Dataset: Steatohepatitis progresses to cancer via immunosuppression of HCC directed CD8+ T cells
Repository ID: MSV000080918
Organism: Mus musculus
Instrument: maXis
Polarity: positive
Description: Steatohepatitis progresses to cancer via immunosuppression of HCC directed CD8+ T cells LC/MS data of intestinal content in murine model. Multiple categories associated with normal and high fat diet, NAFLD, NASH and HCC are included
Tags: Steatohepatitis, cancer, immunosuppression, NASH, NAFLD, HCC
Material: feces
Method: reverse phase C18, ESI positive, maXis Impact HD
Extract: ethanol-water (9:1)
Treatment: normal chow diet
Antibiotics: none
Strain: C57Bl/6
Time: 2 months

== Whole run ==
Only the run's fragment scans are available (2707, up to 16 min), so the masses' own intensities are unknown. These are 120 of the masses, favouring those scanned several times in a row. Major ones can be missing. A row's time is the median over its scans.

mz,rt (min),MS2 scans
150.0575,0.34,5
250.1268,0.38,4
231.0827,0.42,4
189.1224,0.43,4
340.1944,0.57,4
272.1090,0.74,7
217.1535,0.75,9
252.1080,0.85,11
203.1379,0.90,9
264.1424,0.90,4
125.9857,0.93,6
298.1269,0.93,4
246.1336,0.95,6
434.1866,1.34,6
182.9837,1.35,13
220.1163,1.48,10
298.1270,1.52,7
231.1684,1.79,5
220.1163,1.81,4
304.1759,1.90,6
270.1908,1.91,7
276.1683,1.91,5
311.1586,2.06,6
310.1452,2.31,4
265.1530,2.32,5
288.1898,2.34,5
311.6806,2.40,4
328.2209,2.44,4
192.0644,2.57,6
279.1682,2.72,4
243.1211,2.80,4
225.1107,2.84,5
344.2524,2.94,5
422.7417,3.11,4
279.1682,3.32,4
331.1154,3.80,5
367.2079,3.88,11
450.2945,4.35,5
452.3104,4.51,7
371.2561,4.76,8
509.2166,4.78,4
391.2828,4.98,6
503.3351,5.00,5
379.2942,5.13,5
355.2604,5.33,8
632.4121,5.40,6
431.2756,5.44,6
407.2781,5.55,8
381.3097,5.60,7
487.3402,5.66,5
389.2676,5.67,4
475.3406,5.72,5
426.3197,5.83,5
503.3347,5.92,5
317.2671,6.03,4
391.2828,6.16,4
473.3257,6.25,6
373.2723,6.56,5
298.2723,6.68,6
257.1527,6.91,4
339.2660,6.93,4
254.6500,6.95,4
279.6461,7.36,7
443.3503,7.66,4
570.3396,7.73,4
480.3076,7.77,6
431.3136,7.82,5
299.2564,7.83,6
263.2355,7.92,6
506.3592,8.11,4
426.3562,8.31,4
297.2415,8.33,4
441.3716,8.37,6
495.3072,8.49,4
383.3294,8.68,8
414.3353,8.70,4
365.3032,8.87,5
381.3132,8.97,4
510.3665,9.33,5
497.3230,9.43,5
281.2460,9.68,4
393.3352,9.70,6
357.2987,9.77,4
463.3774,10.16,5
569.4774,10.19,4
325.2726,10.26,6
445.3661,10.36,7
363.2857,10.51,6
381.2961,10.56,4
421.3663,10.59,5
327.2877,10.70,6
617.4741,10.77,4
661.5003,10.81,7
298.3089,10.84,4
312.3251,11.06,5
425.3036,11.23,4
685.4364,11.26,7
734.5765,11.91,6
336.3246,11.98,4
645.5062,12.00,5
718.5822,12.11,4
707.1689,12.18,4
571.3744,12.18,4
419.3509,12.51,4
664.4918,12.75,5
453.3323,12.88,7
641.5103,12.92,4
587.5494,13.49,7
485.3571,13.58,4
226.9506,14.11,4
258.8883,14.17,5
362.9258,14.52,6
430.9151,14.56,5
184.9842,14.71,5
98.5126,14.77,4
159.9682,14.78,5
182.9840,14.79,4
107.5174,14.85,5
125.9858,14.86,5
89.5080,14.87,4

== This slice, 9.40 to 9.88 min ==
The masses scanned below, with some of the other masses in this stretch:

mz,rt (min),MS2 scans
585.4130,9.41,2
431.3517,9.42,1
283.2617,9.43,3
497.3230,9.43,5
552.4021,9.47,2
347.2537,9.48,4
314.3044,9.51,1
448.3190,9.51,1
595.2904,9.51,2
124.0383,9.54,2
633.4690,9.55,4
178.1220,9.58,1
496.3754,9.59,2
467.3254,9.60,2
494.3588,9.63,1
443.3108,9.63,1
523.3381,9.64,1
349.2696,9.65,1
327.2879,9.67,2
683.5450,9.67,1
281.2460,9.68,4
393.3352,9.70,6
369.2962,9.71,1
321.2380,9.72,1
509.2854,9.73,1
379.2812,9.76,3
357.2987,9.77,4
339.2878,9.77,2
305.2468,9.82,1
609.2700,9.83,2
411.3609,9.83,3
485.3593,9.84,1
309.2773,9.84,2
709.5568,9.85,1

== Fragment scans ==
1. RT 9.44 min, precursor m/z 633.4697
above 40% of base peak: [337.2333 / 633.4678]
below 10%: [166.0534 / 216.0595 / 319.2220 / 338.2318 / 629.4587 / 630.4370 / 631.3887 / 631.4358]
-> Ion formula probably C36H66NaO7+. (p = 0.71).
Chance of each structure for C36H66O7 [M+Na]+:
  6% CCCCCC=CCC(O)C(O)CCCCCCCC(=O)OC(CCCCCCCC(=O)O)C(O)CC=CCCCCC (in silico)
  3% CCCCCC=CCC(O)C(O)CCCCCCCC(=O)OC(CC=CCCCCC)C(O)CCCCCCCC(=O)O (in silico)
  3% CCCCCCC(O)CC=CCCCCCCC(O)C(=O)OC(CCCCCCC=CCC(O)CCCCCC)C(=O)O (in silico)
  88% something else
Assigned peaks:
  m/z 319.2220 C18H32NaO3+
  m/z 633.4678 precursor

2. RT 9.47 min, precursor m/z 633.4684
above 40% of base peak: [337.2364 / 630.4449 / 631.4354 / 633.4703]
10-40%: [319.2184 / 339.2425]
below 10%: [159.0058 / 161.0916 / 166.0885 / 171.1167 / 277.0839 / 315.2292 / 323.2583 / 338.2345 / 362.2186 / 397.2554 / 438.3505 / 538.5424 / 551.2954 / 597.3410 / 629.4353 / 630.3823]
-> Ion formula probably C36H66NaO7+. This scan alone may not settle the call.

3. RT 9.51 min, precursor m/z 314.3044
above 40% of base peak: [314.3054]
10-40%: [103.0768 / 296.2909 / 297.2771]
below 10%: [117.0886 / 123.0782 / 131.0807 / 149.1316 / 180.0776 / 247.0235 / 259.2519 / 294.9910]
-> The ion is C19H40NO2+.

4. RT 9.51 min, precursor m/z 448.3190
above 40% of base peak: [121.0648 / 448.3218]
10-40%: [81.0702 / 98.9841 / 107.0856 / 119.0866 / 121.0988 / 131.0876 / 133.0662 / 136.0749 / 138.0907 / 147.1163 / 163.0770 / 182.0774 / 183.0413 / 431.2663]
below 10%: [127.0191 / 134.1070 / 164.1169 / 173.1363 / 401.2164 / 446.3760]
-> Low-mass fragments fit 147.1163 C11H15+, 107.0856 C8H11+, 81.0702 C6H9+.

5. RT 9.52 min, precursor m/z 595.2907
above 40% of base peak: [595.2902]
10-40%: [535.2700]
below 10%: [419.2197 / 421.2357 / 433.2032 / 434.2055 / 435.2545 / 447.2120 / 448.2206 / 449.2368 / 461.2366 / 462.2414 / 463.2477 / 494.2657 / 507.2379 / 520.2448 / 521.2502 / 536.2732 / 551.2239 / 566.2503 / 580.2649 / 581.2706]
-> Ion formula probably C35H39N4O5+. This scan alone may not settle the call. (p = 0.79).
Assigned peaks:
  m/z 434.2055 C25H28N3O4+ (C10H11NO lost)
  m/z 447.2120 C28H31O5+ (C7H8N4 lost)
  m/z 448.2206 C26H30N3O4+ (C9H9NO lost)
  m/z 462.2414 C32H32NO2+ (C3H7N3O3 lost)
  m/z 463.2477 C30H31N4O+ (C5H8O4 lost)
  m/z 507.2379 C31H31N4O3+ (C4H8O2 lost)
  m/z 520.2448 C34H34NO4+ (CH5N3O lost)
  m/z 521.2502 C32H33N4O3+ (C3H6O2 lost)
  m/z 535.2700 C33H35N4O3+ (C2H4O2 lost)
  m/z 551.2239 C32H31N4O5+ (C3H8 lost)
  m/z 581.2706 C34H37N4O5+ (CH2 lost)
  m/z 595.2902 precursor

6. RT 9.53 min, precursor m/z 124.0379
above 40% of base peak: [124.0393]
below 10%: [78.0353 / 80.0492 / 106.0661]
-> The ion is C6H6NO2+. This scan alone may not settle the call.

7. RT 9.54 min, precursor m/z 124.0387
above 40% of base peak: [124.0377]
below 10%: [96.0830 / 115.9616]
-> Ion formula probably C6H6NO2+. This scan alone may not settle the call.

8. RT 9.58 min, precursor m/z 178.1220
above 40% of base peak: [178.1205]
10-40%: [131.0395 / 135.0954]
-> Ion formula probably C11H16NO+. This scan alone may not settle the call.

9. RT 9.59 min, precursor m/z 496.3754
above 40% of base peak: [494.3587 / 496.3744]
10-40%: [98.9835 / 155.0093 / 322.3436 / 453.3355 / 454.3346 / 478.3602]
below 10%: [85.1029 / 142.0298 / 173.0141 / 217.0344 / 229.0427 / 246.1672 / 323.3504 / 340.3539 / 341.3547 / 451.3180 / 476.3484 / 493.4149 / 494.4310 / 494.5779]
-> The ion is C25H55NO6P+. (p = 0.99). Likely class: Glycerophospholipids.
Assigned peaks:
  m/z 98.9835 H4O4P+
  m/z 155.0093 C3H8O5P+
  m/z 322.3436 C22H44N+
  m/z 340.3539 C22H46NO+ (C3H9O5P lost)
  m/z 451.3180 C23H48O6P+ (C2H7N lost)
  m/z 453.3355 C23H50O6P+ (C2H5N lost)
  m/z 478.3602 C25H53NO5P+ (H2O lost)
  m/z 496.3744 precursor

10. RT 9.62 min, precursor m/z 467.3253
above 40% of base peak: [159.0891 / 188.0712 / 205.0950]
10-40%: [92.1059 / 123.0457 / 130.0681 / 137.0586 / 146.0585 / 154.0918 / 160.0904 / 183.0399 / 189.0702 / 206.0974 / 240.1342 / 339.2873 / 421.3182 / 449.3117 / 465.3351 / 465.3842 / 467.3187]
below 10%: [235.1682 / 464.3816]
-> Likely formula C29H42N2O3 ([M+H]+, ion C29H43N2O3+). (p = 0.84). Likely class: Carboxylic acids and derivatives.
Assigned peaks:
  m/z 137.0586 C8H9O2+
  m/z 146.0585 C9H8NO+
  m/z 188.0712 C11H10NO2+
  m/z 189.0702 C15H9+
  m/z 205.0950 C11H13N2O2+
  m/z 235.1682 C15H23O2+
  m/z 339.2873 C21H39O3+ (C8H4N2 lost)
  m/z 421.3182 C28H41N2O+ (CH2O2 lost)
  m/z 449.3117 C29H41N2O2+ (H2O lost)

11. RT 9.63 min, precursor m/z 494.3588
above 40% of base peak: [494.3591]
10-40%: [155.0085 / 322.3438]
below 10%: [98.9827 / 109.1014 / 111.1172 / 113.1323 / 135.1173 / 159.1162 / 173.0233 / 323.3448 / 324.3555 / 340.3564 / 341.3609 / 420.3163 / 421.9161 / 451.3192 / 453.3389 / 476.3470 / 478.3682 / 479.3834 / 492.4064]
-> Likely formula C25H52NO6P ([M+H]+, ion C25H53NO6P+). (p = 0.91). Likely class: Glycerophospholipids.
Assigned peaks:
  m/z 98.9827 H4O4P+
  m/z 109.1014 C8H13+
  m/z 111.1172 C8H15+
  m/z 113.1323 C8H17+
  m/z 135.1173 C10H15+
  m/z 155.0085 C3H8O5P+
  m/z 159.1162 C12H15+
  m/z 322.3438 C22H44N+ (C3H9O6P lost)
  m/z 340.3564 C22H46NO+ (C3H7O5P lost)
  m/z 451.3192 C23H48O6P+ (C2H5N lost)
  m/z 476.3470 C25H51NO5P+ (H2O lost)
  m/z 494.3591 precursor

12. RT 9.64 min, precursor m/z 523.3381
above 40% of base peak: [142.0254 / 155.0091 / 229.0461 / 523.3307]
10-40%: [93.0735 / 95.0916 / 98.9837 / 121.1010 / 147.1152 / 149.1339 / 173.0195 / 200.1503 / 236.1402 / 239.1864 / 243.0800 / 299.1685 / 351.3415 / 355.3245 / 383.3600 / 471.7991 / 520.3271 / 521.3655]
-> Low-mass fragments fit 121.1010 C9H13+.

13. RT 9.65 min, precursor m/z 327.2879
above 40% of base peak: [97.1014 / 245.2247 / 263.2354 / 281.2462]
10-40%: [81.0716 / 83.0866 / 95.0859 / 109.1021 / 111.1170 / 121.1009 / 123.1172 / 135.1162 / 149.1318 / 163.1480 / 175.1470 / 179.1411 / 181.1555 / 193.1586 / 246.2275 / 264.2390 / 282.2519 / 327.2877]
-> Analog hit: FA 18:2 ethyl ester | [M+H]+ | delta +18.0106 | +H2O. 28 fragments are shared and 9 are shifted. That gives C20H39O3+. Likely change: water added: a hydrated form, or a less dehydrated ion of the same compound. Treat the relationship as a lead only.
Assigned peaks:
  m/z 83.0866 C6H11+
  m/z 95.0859 C7H11+
  m/z 97.1014 C7H13+
  m/z 109.1021 C8H13+
  m/z 111.1170 C8H15+
  m/z 121.1009 C9H13+
  m/z 123.1172 C9H15+
  m/z 135.1162 C10H15+
  m/z 149.1318 C11H17+
  m/z 163.1480 C12H19+
  m/z 175.1470 C13H19+
  m/z 179.1411 C12H19O+
  m/z 245.2247 C18H29+
  m/z 263.2354 C18H31O+
  m/z 281.2462 C18H33O2+ (C2H6O lost)
  m/z 327.2877 precursor

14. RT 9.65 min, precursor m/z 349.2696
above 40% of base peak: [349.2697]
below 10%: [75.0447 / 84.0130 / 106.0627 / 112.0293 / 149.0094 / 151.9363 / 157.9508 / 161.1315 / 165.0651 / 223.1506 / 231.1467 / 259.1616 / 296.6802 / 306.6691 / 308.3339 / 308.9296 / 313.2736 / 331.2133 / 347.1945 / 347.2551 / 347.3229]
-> The ion is C20H38NaO3+. Another ion of the same compound would help confirm this.

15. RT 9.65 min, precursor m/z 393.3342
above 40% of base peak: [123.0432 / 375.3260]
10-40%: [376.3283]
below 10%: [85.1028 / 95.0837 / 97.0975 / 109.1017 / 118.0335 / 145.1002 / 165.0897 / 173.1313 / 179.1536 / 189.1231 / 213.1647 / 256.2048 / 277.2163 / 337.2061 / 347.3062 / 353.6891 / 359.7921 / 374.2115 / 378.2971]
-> Likely formula C25H44O3 ([M+H]+, ion C25H45O3+). (p = 0.87).
Assigned peaks:
  m/z 123.0432 C7H7O2+
  m/z 277.2163 C18H29O2+ (C7H16O lost)
  m/z 375.3260 C25H43O2+ (H2O lost)

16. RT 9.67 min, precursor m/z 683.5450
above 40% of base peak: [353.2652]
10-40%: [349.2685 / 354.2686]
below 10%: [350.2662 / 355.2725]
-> The ion is C38H76NaO8+. (p = 0.99).
Assigned peaks:
  m/z 349.2685 C20H38NaO3+

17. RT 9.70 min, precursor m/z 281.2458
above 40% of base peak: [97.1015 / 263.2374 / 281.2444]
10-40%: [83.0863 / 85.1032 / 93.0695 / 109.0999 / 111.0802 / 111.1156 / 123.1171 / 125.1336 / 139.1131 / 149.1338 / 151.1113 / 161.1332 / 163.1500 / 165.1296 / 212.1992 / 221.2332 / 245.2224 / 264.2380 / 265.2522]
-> The ion is C18H33O2+.

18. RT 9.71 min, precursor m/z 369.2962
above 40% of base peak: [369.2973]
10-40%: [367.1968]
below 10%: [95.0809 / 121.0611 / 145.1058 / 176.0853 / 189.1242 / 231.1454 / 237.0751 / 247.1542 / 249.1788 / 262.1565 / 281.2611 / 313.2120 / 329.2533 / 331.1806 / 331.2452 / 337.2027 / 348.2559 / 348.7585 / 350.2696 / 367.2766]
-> Ion formula probably C22H41O4+. This spectrum alone may not be enough to confirm it.

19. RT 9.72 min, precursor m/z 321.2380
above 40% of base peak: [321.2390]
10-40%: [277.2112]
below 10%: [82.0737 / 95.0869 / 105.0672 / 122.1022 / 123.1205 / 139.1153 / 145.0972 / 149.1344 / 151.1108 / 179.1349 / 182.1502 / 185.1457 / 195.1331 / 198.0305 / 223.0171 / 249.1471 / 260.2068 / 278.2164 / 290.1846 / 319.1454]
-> Ion formula probably C20H33O3+. This scan alone may not settle the call.

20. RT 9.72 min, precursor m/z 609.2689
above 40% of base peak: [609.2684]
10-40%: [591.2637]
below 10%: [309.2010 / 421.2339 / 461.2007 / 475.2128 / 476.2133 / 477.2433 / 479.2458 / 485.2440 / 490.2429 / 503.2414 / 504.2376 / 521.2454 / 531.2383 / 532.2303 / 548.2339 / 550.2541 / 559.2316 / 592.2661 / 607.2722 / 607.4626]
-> Ion formula probably C35H37N4O6+. (p = 0.82). Likely class: Tetrapyrroles and derivatives.
Assigned peaks:
  m/z 461.2007 C34H25N2+
  m/z 477.2433 C33H33O3+ (C2H4N4O3 lost)
  m/z 479.2458 C30H31N4O2+ (C5H6O4 lost)
  m/z 485.2440 C30H33N2O4+ (C5H4N2O2 lost)
  m/z 504.2376 C30H34NO6+ (C5H3N3 lost)
  m/z 521.2454 C33H33N2O4+ (C2H4N2O2 lost)
  m/z 531.2383 C33H31N4O3+ (C2H6O3 lost)
  m/z 559.2316 C34H31N4O4+
  m/z 609.2684 precursor

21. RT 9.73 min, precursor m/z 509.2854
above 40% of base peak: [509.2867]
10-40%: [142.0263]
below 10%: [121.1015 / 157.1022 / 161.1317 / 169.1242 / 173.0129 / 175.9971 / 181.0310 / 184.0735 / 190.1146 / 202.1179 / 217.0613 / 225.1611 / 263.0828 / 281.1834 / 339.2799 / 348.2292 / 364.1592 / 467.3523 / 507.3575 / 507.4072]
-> Low-mass fragments fit 121.1015 C9H13+.

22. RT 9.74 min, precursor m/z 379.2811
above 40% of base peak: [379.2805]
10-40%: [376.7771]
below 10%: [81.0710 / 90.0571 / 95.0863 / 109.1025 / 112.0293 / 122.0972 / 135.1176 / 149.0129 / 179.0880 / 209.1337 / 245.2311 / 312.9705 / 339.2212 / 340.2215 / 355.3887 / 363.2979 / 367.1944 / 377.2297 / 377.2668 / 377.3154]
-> The ion is C21H40NaO4+. This scan alone may not settle the call.

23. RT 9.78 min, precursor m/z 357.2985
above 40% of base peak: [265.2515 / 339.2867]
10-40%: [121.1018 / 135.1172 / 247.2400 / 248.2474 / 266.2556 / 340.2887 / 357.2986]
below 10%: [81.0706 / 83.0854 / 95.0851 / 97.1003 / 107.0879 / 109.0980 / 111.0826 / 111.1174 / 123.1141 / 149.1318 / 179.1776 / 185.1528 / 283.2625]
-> [M+H]+ of C21H40O4. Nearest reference: MG 18:1; the fit is partial. The chain is known only by its carbons and double bonds. Compound class: monoacylglycerol.
Assigned peaks:
  m/z 81.0706 C6H9+
  m/z 83.0854 C6H11+
  m/z 95.0851 C7H11+
  m/z 97.1003 C7H13+
  m/z 111.1174 C8H15+
  m/z 121.1018 C9H13+
  m/z 135.1172 C10H15+
  m/z 149.1318 C11H17+
  m/z 179.1776 C13H23+ (C8H18O4 lost)
  m/z 247.2400 C18H31+
  m/z 265.2515 C18H33O+ (C3H8O3 lost)
  m/z 283.2625 C18H35O2+ (C3H6O2 lost)
  m/z 339.2867 C21H39O3+ (H2O lost)
  m/z 357.2986 precursor

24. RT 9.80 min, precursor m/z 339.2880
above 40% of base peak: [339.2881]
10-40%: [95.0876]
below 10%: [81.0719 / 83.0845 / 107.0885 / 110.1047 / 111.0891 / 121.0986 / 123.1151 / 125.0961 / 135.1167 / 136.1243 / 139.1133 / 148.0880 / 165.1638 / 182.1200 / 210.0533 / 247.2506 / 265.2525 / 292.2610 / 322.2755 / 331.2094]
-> The ion is C21H39O3+.

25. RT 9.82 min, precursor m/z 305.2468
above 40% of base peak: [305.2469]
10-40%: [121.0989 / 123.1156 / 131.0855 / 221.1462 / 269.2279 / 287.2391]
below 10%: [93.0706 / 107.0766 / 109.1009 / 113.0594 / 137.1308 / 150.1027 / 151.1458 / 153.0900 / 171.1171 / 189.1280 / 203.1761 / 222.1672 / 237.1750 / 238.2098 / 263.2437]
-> Ion formula probably C20H33O2+.

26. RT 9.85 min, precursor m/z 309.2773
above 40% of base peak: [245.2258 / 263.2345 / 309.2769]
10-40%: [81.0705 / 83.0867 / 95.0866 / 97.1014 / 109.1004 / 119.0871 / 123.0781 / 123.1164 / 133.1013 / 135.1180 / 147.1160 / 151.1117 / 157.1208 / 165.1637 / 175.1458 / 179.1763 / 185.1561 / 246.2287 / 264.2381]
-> Likely formula C20H36O2 ([M+H]+, ion C20H37O2+). (p = 0.96). Likely class: Fatty Acyls.
Assigned peaks:
  m/z 81.0705 C6H9+
  m/z 95.0866 C7H11+
  m/z 97.1014 C7H13+
  m/z 109.1004 C8H13+
  m/z 123.1164 C9H15+ (C11H22O2 lost)
  m/z 133.1013 C10H13+
  m/z 147.1160 C11H15+
  m/z 151.1117 C10H15O+ (C10H22O lost)
  m/z 157.1208 C9H17O2+ (C11H20 lost)
  m/z 165.1637 C12H21+ (C8H16O2 lost)
  m/z 245.2258 C18H29+
  m/z 263.2345 C18H31O+ (C2H6O lost)
  m/z 309.2769 precursor

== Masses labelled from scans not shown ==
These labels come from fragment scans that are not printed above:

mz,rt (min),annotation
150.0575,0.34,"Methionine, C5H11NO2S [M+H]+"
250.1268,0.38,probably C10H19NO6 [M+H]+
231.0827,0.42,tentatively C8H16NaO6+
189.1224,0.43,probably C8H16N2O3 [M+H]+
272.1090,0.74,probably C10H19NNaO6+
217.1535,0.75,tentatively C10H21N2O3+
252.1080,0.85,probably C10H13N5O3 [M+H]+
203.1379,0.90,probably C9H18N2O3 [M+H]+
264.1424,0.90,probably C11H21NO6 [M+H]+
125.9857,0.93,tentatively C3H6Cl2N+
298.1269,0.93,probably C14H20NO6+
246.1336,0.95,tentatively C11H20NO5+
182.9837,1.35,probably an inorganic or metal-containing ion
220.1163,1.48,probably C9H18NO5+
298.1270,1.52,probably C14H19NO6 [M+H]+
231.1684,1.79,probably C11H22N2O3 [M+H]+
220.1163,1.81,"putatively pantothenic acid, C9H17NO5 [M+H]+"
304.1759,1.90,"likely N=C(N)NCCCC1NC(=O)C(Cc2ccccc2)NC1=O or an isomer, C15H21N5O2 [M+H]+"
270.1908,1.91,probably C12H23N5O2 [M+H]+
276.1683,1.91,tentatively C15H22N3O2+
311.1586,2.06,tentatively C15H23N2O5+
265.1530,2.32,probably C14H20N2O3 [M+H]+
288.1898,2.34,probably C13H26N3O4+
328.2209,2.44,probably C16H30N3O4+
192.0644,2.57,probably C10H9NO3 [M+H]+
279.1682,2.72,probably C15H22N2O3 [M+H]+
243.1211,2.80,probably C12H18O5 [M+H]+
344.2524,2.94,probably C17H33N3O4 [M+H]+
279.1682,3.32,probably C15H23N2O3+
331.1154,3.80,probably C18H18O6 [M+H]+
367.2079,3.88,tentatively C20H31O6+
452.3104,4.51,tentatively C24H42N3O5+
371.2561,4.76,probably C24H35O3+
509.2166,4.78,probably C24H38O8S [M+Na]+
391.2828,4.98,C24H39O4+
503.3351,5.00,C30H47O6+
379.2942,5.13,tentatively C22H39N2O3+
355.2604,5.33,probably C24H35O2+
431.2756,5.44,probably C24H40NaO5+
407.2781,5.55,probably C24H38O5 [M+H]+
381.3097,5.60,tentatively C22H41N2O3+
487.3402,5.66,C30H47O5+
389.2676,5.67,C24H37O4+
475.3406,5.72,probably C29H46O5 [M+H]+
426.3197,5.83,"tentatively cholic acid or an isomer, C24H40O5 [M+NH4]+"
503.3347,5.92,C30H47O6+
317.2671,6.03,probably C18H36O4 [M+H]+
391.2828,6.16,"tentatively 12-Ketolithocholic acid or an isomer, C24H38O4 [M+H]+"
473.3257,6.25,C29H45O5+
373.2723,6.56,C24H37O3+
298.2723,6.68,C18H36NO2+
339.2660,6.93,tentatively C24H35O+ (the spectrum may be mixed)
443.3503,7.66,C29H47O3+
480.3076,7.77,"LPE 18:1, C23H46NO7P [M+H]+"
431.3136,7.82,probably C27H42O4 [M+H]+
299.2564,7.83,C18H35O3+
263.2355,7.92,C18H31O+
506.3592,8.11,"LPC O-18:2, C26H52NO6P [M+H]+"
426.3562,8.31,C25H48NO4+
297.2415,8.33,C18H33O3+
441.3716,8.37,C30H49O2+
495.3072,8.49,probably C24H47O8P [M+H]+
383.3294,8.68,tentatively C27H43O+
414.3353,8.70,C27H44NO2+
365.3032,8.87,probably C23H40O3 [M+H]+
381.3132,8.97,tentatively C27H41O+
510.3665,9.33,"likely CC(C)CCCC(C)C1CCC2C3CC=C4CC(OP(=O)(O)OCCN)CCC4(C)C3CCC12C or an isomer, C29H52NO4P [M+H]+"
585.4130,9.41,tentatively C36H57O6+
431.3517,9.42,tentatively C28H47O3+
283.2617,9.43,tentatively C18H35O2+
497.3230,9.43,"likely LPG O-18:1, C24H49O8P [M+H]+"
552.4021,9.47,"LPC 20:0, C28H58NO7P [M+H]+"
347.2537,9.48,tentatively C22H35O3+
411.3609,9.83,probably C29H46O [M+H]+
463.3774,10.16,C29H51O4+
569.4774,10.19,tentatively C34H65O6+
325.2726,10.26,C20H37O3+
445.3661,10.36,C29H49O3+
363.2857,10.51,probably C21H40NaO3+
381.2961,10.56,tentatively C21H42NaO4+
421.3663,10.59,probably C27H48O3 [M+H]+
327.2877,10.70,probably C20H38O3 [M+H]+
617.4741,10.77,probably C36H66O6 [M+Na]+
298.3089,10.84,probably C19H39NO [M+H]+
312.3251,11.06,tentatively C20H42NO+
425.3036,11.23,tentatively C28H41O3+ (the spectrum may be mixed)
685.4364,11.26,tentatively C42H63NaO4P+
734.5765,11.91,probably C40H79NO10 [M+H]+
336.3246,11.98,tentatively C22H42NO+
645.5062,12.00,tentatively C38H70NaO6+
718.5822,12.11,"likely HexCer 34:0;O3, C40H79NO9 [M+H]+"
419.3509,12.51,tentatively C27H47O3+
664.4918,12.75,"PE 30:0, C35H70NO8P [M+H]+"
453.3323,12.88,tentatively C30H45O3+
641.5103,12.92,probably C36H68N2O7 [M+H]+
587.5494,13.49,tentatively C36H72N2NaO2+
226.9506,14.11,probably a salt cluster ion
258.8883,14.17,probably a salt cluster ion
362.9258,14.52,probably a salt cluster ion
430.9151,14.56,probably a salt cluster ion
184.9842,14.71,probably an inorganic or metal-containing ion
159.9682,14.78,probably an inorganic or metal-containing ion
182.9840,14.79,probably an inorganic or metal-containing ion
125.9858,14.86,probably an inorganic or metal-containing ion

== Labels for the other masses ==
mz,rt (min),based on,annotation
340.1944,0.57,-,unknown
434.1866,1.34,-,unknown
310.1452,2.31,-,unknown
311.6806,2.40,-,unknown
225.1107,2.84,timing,probably [M+H-H2O]+ of the molecule that gives 243.1211 (C12H18O5)
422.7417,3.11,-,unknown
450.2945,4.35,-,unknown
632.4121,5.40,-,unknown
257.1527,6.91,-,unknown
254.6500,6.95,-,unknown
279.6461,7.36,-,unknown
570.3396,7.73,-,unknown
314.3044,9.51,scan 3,probably C19H40NO2+
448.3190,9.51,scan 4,unknown
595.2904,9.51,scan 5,tentatively C35H39N4O5+
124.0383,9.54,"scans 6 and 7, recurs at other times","probably C6H6NO2+ (perhaps background, or a peak's tail)"
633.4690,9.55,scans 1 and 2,tentatively C36H66NaO7+
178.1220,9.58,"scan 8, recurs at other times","tentatively C11H16NO+ (perhaps background, or a peak's tail)"
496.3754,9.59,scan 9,C25H55NO6P+
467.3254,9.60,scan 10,probably C29H42N2O3 [M+H]+
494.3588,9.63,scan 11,probably C25H52NO6P [M+H]+
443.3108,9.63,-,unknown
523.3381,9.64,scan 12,unknown
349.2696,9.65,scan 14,probably C20H38NaO3+
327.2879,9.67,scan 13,C20H39O3+
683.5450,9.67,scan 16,C38H76NaO8+
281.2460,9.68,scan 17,probably C18H33O2+
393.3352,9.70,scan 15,probably C25H44O3 [M+H]+
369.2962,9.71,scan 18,tentatively C22H41O4+
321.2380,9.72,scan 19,tentatively C20H33O3+
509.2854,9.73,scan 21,unknown
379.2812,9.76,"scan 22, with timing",probably [M+Na]+ of the molecule that gives 357.2987 (tentatively MG 18:1 or an isomer)
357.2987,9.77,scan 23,"tentatively MG 18:1 or an isomer, C21H40O4 [M+H]+"
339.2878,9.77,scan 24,probably C21H39O3+
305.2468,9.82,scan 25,tentatively C20H33O2+
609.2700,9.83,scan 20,tentatively C35H37N4O6+
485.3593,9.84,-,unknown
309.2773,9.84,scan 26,probably C20H36O2 [M+H]+
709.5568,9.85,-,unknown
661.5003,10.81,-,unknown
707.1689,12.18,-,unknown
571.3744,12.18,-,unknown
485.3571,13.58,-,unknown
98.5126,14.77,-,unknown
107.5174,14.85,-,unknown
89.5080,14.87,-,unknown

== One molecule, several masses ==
- At 2.80 min, 2 masses probably come from one molecule, C12H18O5: 243.1211 [M+H]+ and 225.1107 [M+H-H2O]+.
- At 9.77 min, 2 masses probably come from one molecule, tentatively MG 18:1 or an isomer (C21H40O4): 357.2987 [M+H]+ and 379.2812 [M+Na]+.